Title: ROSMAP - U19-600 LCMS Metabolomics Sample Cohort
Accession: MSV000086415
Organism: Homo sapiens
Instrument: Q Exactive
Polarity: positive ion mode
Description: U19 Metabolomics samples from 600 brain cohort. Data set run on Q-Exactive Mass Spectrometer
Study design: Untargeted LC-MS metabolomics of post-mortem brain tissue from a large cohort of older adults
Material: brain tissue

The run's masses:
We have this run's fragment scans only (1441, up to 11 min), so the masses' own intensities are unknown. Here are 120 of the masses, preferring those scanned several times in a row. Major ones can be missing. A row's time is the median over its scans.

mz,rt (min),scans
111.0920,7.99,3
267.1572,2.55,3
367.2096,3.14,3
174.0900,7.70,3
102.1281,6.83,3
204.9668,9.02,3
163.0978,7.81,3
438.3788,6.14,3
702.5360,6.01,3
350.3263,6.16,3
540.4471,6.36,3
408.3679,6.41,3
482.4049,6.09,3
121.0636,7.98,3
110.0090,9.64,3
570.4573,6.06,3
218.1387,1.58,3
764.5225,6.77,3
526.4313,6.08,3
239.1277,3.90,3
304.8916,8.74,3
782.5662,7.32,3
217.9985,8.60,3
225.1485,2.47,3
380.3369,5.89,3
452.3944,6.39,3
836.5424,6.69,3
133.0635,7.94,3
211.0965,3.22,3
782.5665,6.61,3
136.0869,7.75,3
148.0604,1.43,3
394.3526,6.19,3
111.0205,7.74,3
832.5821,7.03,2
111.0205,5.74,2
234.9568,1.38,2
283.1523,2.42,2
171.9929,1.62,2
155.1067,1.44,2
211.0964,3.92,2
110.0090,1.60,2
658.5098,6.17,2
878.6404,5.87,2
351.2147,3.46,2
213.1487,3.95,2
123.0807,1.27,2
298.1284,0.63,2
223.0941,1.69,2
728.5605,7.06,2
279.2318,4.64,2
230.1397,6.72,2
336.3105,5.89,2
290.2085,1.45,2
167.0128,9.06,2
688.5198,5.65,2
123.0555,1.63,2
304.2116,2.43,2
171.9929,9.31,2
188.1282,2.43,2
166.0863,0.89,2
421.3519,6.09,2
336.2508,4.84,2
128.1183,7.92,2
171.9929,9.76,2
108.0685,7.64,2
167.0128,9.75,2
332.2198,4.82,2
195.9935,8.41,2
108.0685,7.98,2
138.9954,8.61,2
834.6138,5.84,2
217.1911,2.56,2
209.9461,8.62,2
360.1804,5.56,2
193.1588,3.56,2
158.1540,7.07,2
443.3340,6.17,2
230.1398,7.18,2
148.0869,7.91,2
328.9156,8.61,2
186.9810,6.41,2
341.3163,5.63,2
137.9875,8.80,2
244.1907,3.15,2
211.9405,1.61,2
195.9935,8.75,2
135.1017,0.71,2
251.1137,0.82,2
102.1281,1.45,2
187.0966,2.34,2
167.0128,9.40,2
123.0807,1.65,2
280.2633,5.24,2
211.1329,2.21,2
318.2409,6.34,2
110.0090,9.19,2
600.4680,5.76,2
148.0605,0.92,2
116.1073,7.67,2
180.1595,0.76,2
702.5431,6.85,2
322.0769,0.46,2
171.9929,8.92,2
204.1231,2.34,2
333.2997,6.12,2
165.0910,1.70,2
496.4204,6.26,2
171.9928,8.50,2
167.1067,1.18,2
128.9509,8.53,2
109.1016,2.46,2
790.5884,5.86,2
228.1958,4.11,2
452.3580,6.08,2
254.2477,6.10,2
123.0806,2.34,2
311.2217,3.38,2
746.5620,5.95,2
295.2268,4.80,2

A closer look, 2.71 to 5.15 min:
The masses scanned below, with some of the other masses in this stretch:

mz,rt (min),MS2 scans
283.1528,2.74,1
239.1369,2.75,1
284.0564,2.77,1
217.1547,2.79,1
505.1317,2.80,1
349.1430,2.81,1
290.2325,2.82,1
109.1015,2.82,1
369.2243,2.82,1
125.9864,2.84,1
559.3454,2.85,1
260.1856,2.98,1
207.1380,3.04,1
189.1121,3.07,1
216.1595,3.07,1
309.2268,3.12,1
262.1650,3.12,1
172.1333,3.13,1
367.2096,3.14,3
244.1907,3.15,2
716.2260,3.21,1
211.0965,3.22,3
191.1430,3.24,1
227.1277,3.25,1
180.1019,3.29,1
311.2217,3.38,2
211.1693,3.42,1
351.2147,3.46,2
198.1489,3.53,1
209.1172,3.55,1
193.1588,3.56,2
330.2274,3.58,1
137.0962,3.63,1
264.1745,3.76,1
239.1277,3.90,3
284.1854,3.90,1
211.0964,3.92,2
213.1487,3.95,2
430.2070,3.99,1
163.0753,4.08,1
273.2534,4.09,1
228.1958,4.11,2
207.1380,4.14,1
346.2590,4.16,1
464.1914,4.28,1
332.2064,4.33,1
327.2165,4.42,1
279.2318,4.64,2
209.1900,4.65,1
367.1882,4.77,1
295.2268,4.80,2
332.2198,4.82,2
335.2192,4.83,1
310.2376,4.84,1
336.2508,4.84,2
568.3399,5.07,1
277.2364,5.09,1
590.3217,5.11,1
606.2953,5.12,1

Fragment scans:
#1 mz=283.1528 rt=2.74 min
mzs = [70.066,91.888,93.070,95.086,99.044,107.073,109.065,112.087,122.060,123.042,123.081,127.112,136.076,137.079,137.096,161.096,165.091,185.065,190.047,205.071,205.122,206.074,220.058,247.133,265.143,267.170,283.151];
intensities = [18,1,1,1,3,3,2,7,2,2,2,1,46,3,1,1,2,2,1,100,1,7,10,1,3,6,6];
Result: By mass alone: 136.076 C8H10NO+, 112.087 C5H10N3+.

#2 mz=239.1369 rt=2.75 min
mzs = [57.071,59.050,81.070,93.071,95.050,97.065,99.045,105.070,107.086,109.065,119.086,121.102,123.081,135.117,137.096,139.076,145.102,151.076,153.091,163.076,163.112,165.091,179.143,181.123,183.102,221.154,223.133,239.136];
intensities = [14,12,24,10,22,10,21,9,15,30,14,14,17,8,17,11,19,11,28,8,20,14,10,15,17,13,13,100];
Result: Tentative composition C10H20N2NaO3+. Another ion of the same compound would help confirm this.
Assigned peaks:
  57.071 C4H9+
  59.050 C3H7O+
  81.070 C6H9+
  93.071 C7H9+
  95.050 C6H7O+
  97.065 C6H9O+
  99.045 C5H7O2+
  105.070 C8H9+
  107.086 C8H11+
  109.065 C7H9O+
  119.086 C9H11+
  121.102 C9H13+
  123.081 C8H11O+
  137.096 C9H13O+
  139.076 C8H11O2+
  151.076 C9H11O2+
  153.091 C9H13O2+
  165.091 C10H13O2+
  183.102 C10H15O3+
  239.136 C10H20N2NaO3+ (precursor)

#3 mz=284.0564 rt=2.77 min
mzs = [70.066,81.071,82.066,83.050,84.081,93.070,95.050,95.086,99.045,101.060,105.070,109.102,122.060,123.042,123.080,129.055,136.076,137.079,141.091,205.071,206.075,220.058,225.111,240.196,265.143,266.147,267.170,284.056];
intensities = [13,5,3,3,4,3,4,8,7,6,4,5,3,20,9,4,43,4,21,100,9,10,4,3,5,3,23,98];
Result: Tentatively Cc1c(OCC(F)(F)F)ccnc1CS(=O)CO or a related isomer (C10H12F3NO3S, [M+H]+).
Structure candidates for C10H12F3NO3S [M+H]+, most likely first:
  0.19 Cc1c(OCC(F)(F)F)ccnc1CS(=O)CO
  0.07 Cc1c(OCC(F)(F)F)ccnc1CS(C)(=O)=O
  0.74 something else
Assigned peaks:
  70.066 C4H8N+
  81.071 C6H9+
  95.086 C7H11+
  99.045 C5H7O2+
  101.060 C5H9O2+
  109.102 C8H13+
  123.042 C5H6F3+
  123.080 C8H11O+
  136.076 C8H10NO+
  141.091 C8H13O2+
  205.071 C9H10F3NO+•
  220.058 C9H9F3NO2+
  284.056 C10H13F3NO3S+ (precursor)

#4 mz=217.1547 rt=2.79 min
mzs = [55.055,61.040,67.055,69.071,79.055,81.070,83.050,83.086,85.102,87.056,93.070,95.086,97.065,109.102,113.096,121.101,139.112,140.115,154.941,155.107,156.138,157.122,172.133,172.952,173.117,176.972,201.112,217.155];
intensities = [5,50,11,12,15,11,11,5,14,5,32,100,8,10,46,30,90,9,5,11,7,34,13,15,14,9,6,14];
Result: Likely formula C10H20N2O3 ([M+H]+, ion C10H21N2O3+). This scan alone may not settle the call.
Assigned peaks:
  55.055 C4H7+
  67.055 C5H7+
  69.071 C5H9+
  79.055 C6H7+
  81.070 C6H9+
  83.050 C5H7O+
  83.086 C6H11+
  85.102 C6H13+
  87.056 C3H7N2O+
  93.070 C7H9+
  95.086 C7H11+
  97.065 C6H9O+
  109.102 C8H13+
  113.096 C7H13O+
  121.101 C9H13+
  139.112 C9H15O+
  155.107 C9H15O2+
  156.138 C9H18NO+
  157.122 C9H17O2+
  172.133 C9H18NO2+
  173.117 C9H17O3+
  217.155 C10H21N2O3+ (precursor)

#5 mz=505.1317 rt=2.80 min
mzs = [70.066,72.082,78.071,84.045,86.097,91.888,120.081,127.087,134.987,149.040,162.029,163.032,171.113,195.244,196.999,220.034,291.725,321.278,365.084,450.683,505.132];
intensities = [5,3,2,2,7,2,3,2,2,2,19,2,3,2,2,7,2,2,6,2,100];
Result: By mass alone: 171.113 C8H15N2O2+, 127.087 C6H11N2O+, 120.081 C8H10N+, 86.097 C5H12N+, 84.045 C4H6NO+.

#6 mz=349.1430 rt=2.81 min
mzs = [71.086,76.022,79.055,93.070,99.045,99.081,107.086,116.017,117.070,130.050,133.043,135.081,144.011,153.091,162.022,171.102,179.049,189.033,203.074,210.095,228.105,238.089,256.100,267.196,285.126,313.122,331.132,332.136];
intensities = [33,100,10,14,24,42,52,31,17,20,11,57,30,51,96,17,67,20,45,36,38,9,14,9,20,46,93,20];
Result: Likely formula C14H24N2O6S ([M+H]+, ion C14H25N2O6S+). Likely class: Carboxylic acids and derivatives.
Structure candidates for C14H24N2O6S [M+H]+, most likely first:
  0.10 CCCCCC(=O)C(CC(=O)O)SCC(N)C(=O)NCC(=O)O (in silico)
  0.90 something else
Assigned peaks:
  71.086 C5H11+
  76.022 C2H6NS+
  79.055 C6H7+
  93.070 C7H9+
  99.045 C5H7O2+
  99.081 C6H11O+
  107.086 C8H11+
  116.017 C4H6NOS+
  117.070 C9H9+
  130.050 C5H8NO3+
  133.043 C4H9N2OS+
  135.081 C9H11O+
  144.011 C5H6NO2S+
  153.091 C9H13O2+
  162.022 C5H8NO3S+
  171.102 C9H15O3+
  179.049 C5H11N2O3S+
  189.033 C6H9N2O3S+
  203.074 C9H15O3S+
  210.095 C11H16NOS+
  228.105 C11H18NO2S+
  238.089 C12H16NO2S+
  256.100 C12H18NO3S+
  285.126 C13H21N2O3S+
  313.122 C14H21N2O4S+
  331.132 C14H23N2O5S+

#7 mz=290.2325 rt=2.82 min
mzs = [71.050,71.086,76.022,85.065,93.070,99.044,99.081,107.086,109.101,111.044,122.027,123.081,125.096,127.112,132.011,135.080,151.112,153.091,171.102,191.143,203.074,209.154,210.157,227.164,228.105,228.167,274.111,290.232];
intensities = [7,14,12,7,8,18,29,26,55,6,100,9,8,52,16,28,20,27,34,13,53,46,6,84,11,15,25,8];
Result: Likely formula C15H28O4 ([M+NH4]+, ion C15H32NO4+).
Assigned peaks:
  71.050 C4H7O+
  71.086 C5H11+
  85.065 C5H9O+
  93.070 C7H9+
  99.044 C5H7O2+
  99.081 C6H11O+
  107.086 C8H11+
  109.101 C8H13+
  111.044 C6H7O2+
  123.081 C8H11O+
  125.096 C8H13O+
  127.112 C8H15O+
  135.080 C9H11O+
  151.112 C10H15O+
  153.091 C9H13O2+
  191.143 C13H19O+
  209.154 C13H21O2+
  227.164 C13H23O3+
  290.232 C15H32NO4+ (precursor)

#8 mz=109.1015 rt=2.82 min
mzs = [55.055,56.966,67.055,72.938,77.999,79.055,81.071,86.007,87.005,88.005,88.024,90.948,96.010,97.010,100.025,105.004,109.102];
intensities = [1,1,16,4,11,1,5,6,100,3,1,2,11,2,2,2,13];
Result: Composition C8H13+; not identified further. This scan alone may not settle the call. Some main peaks are unassigned, so the spectrum may be mixed.

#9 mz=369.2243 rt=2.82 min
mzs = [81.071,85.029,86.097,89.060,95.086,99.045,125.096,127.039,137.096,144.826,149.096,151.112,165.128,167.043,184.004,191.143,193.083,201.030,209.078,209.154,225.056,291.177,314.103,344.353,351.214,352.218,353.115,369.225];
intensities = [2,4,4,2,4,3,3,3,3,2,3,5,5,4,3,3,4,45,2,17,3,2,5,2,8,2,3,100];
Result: Tentative composition C18H34NaO6+. This scan alone may not settle the call.

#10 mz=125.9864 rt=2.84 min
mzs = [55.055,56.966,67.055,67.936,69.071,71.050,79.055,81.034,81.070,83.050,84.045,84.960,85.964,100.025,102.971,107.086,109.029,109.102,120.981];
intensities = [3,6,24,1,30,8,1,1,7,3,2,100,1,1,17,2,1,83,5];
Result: Reads as calcium adduct ion (CaC3H4NO2+).

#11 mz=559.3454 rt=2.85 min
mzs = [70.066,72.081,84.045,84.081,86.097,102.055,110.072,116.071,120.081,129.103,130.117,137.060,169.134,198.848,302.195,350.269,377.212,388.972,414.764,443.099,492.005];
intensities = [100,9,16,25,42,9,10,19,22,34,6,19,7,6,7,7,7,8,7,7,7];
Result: Likely formula C25H46N6O8 ([M+H]+, ion C25H47N6O8+). This scan alone may not settle the call.
Assigned peaks:
  70.066 C4H8N+
  72.081 C4H10N+
  84.045 C4H6NO+
  84.081 C5H10N+
  86.097 C5H12N+
  102.055 C4H8NO2+
  110.072 C5H8N3+
  116.071 C5H10NO2+
  120.081 C8H10N+
  129.103 C6H13N2O+
  137.060 C8H9O2+
  169.134 C9H17N2O+

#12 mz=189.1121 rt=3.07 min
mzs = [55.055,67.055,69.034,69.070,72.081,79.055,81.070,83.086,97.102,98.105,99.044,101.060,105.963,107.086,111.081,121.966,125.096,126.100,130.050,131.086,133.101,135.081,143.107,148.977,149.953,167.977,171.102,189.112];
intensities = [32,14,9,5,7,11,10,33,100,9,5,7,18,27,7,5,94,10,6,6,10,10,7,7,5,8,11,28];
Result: Composition C9H17O4+; not identified further. Likely class: Fatty Acyls.
Assigned peaks:
  55.055 C4H7+
  67.055 C5H7+
  69.034 C4H5O+
  69.070 C5H9+
  79.055 C6H7+
  81.070 C6H9+
  83.086 C6H11+
  97.102 C7H13+
  99.044 C5H7O2+
  101.060 C5H9O2+
  107.086 C8H11+
  111.081 C7H11O+
  125.096 C8H13O+
  135.081 C9H11O+
  143.107 C8H15O2+
  171.102 C9H15O3+
  189.112 C9H17O4+ (precursor)

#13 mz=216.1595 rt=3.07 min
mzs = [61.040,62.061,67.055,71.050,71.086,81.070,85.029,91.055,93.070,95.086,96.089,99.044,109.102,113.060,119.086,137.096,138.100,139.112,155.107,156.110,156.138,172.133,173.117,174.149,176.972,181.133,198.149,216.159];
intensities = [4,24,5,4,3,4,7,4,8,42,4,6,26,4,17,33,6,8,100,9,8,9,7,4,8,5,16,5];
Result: Tentative composition C11H22NO3+.
Assigned peaks:
  62.061 C2H8NO+
  67.055 C5H7+
  85.029 C4H5O2+
  93.070 C7H9+
  95.086 C7H11+
  99.044 C5H7O2+
  109.102 C8H13+
  113.060 C6H9O2+
  119.086 C9H11+
  137.096 C9H13O+
  139.112 C9H15O+
  155.107 C9H15O2+
  156.138 C9H18NO+
  172.133 C9H18NO2+
  173.117 C9H17O3+
  198.149 C11H20NO2+
  216.159 C11H22NO3+ (precursor)

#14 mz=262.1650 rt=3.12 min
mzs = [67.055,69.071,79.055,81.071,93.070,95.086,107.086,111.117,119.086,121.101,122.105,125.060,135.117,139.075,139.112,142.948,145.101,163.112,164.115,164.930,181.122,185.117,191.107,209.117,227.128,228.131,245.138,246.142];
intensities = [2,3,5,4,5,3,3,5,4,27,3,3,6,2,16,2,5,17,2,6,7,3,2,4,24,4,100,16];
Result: Composition C12H24NO5+; not identified further.
Assigned peaks:
  79.055 C6H7+
  93.070 C7H9+
  111.117 C8H15+
  119.086 C9H11+
  121.101 C9H13+
  135.117 C10H15+
  139.112 C9H15O+
  145.101 C11H13+
  163.112 C11H15O+
  181.122 C11H17O2+
  209.117 C12H17O3+
  227.128 C12H19O4+
  245.138 C12H21O5+

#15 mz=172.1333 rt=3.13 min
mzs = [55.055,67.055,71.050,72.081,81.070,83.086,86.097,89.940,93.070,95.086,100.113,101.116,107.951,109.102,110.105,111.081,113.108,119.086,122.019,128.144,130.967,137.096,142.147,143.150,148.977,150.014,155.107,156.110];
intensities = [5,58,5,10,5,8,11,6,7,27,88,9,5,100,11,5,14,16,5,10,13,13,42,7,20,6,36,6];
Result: Composition C9H18NO2+; not identified further.
Assigned peaks:
  55.055 C4H7+
  67.055 C5H7+
  71.050 C4H7O+
  81.070 C6H9+
  83.086 C6H11+
  93.070 C7H9+
  95.086 C7H11+
  109.102 C8H13+
  111.081 C7H11O+
  119.086 C9H11+
  137.096 C9H13O+
  155.107 C9H15O2+

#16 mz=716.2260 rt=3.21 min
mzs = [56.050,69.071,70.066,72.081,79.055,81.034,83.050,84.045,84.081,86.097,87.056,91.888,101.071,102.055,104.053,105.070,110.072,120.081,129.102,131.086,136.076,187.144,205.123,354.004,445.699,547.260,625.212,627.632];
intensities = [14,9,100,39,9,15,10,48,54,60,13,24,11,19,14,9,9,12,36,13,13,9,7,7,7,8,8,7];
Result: By mass alone: 136.076 C8H10NO+, 131.086 C10H11+, 129.102 C6H13N2O+, 120.081 C8H10N+, 110.072 C5H8N3+, 105.070 C8H9+, 102.055 C4H8NO2+, 101.071 C4H9N2O+, 87.056 C3H7N2O+, 86.097 C5H12N+, 84.081 C5H10N+, 84.045 C4H6NO+, 83.050 C5H7O+, 79.055 C6H7+, 72.081 C4H10N+.

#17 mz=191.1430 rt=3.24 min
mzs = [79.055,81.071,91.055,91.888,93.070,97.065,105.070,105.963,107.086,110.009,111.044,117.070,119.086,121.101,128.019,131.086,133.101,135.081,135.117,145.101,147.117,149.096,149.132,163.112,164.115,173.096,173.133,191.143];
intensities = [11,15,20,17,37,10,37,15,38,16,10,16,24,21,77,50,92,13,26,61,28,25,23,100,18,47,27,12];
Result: Composition C13H19O+; not identified further.
Assigned peaks:
  79.055 C6H7+
  81.071 C6H9+
  91.055 C7H7+
  93.070 C7H9+
  97.065 C6H9O+
  105.070 C8H9+
  107.086 C8H11+
  117.070 C9H9+
  119.086 C9H11+
  121.101 C9H13+
  131.086 C10H11+
  133.101 C10H13+
  135.081 C9H11O+
  135.117 C10H15+
  145.101 C11H13+
  147.117 C11H15+
  149.096 C10H13O+
  149.132 C11H17+
  163.112 C11H15O+
  173.133 C13H17+
  191.143 C13H19O+ (precursor)

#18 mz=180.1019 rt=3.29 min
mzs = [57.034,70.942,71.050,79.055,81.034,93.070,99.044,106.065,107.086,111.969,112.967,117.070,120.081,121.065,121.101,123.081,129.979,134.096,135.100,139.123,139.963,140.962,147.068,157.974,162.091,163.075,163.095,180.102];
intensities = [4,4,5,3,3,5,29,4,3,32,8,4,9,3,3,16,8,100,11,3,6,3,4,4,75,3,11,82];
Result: Likely formula C10H13NO2 ([M+H]+, ion C10H14NO2+).
Assigned peaks:
  71.050 C4H7O+
  93.070 C7H9+
  99.044 C5H7O2+
  106.065 C7H8N+
  120.081 C8H10N+
  123.081 C8H11O+
  134.096 C9H12N+
  162.091 C10H12NO+
  180.102 C10H14NO2+ (precursor)

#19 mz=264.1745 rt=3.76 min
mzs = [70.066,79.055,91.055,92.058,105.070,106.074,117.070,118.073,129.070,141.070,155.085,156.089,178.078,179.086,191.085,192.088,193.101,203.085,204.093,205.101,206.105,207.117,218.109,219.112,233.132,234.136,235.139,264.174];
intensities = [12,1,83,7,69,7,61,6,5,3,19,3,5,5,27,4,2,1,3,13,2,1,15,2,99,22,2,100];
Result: Likely Nortriptyline, CNCCC=C1c2ccccc2CCc2ccccc21 (C19H21N, [M+H]+). Likely class: Dibenzocycloheptenes.
Structure candidates for C19H21N [M+H]+, most likely first:
  0.75 Nortriptyline, CNCCC=C1c2ccccc2CCc2ccccc21
  0.25 something else
Assigned peaks:
  70.066 C4H8N+
  91.055 C7H7+ benzyl/tropylium
  105.070 C8H9+
  117.070 C9H9+
  129.070 C10H9+
  155.085 C12H11+
  179.086 C14H11+
  191.085 C15H11+
  205.101 C16H13+ from *C=C1c2ccccc2CCc2ccccc21
  218.109 C17H14+•
  233.132 C18H17+
  264.174 C19H22N+ (precursor)

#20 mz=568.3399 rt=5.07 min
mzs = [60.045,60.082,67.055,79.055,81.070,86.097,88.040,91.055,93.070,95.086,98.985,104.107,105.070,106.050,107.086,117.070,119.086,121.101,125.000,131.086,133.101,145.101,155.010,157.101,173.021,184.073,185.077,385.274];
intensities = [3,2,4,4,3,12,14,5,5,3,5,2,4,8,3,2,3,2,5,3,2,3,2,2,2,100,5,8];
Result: Level 3: LPC 22:6 | C30H50NO7P | [M+H]+.
Assigned peaks:
  67.055 C5H7+
  86.097 C5H12N+
  88.040 C3H6NO2+
  91.055 C7H7+
  93.070 C7H9+
  98.985 H4O4P+
  106.050 C3H8NO3+
  125.000 C2H6O4P+
  184.073 C5H15NO4P+
  385.274 C25H37O3+

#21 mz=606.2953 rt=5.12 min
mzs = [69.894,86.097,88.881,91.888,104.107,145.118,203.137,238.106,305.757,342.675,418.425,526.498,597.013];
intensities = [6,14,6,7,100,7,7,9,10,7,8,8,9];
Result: Comes out with scan 20, and together they fit one molecule, C30H50NO7P, as [M+H]+ there and [M+K]+ here. Tentatively the lipid LPC 22:6 (C30H50NO7P, [M+K]+). Another ion of the same compound would help confirm this.
Assigned peaks:
  86.097 C5H12N+
  104.107 C5H14NO+

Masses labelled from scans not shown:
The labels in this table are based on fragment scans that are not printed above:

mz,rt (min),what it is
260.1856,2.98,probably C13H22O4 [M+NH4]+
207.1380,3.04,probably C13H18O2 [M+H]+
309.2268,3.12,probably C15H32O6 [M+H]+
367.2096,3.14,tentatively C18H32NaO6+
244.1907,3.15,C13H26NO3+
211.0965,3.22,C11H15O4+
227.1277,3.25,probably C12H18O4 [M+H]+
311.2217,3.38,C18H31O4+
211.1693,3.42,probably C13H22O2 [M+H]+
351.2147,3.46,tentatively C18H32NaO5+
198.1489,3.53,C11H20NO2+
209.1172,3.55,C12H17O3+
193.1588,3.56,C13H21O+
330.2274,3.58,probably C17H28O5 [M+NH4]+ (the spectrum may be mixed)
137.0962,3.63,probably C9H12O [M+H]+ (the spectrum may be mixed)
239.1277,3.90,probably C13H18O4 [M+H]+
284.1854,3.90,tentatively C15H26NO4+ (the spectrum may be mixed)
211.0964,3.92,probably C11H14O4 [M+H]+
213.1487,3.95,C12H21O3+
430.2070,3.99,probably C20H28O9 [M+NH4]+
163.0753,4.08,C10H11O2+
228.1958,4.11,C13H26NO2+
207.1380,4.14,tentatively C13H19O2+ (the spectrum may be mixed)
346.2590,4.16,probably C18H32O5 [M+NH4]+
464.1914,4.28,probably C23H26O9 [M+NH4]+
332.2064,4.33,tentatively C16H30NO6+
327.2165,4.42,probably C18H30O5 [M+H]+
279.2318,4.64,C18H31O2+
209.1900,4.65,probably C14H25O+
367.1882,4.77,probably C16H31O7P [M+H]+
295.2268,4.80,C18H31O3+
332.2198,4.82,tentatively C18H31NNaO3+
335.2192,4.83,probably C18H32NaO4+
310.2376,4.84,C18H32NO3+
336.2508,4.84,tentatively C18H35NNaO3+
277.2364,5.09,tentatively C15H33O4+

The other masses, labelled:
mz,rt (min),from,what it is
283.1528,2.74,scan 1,no label
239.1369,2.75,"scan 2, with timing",probably [M+Na]+ of the molecule that gives 217.1547 (C10H20N2O3)
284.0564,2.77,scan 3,"tentatively Cc1c(OCC(F)(F)F)ccnc1CS(=O)CO or an isomer, C10H12F3NO3S [M+H]+"
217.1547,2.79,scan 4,probably C10H20N2O3 [M+H]+
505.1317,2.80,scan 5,no label
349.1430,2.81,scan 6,probably C14H24N2O6S [M+H]+
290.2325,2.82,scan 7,probably C15H28O4 [M+NH4]+
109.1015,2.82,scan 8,probably C8H13+ (the spectrum may be mixed)
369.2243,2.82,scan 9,tentatively C18H34NaO6+
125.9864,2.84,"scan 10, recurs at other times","probably a calcium adduct ion (perhaps background, or a peak's tail)"
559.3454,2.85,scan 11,probably C25H46N6O8 [M+H]+
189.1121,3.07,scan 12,C9H17O4+
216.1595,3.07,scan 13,tentatively C11H22NO3+
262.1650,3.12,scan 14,C12H24NO5+
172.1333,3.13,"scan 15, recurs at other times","C9H18NO2+ (perhaps background, or a peak's tail)"
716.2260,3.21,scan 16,no label
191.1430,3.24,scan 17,C13H19O+
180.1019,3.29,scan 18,probably C10H13NO2 [M+H]+
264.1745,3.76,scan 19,"likely Nortriptyline, C19H21N [M+H]+"
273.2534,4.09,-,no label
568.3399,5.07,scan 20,"LPC 22:6, C30H50NO7P [M+H]+"
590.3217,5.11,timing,probably [M+Na]+ of the molecule that gives 568.3399 (LPC 22:6)
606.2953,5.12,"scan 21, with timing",probably [M+K]+ of the molecule that gives 568.3399 (LPC 22:6)

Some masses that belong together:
- At 2.79 min, 2 masses probably come from one molecule, C10H20N2O3: 217.1547 [M+H]+ and 239.1369 [M+Na]+.
- At 5.07 min, 3 masses probably come from one molecule, LPC 22:6 (C30H50NO7P): 568.3399 [M+H]+, 590.3217 [M+Na]+ and 606.2953 [M+K]+.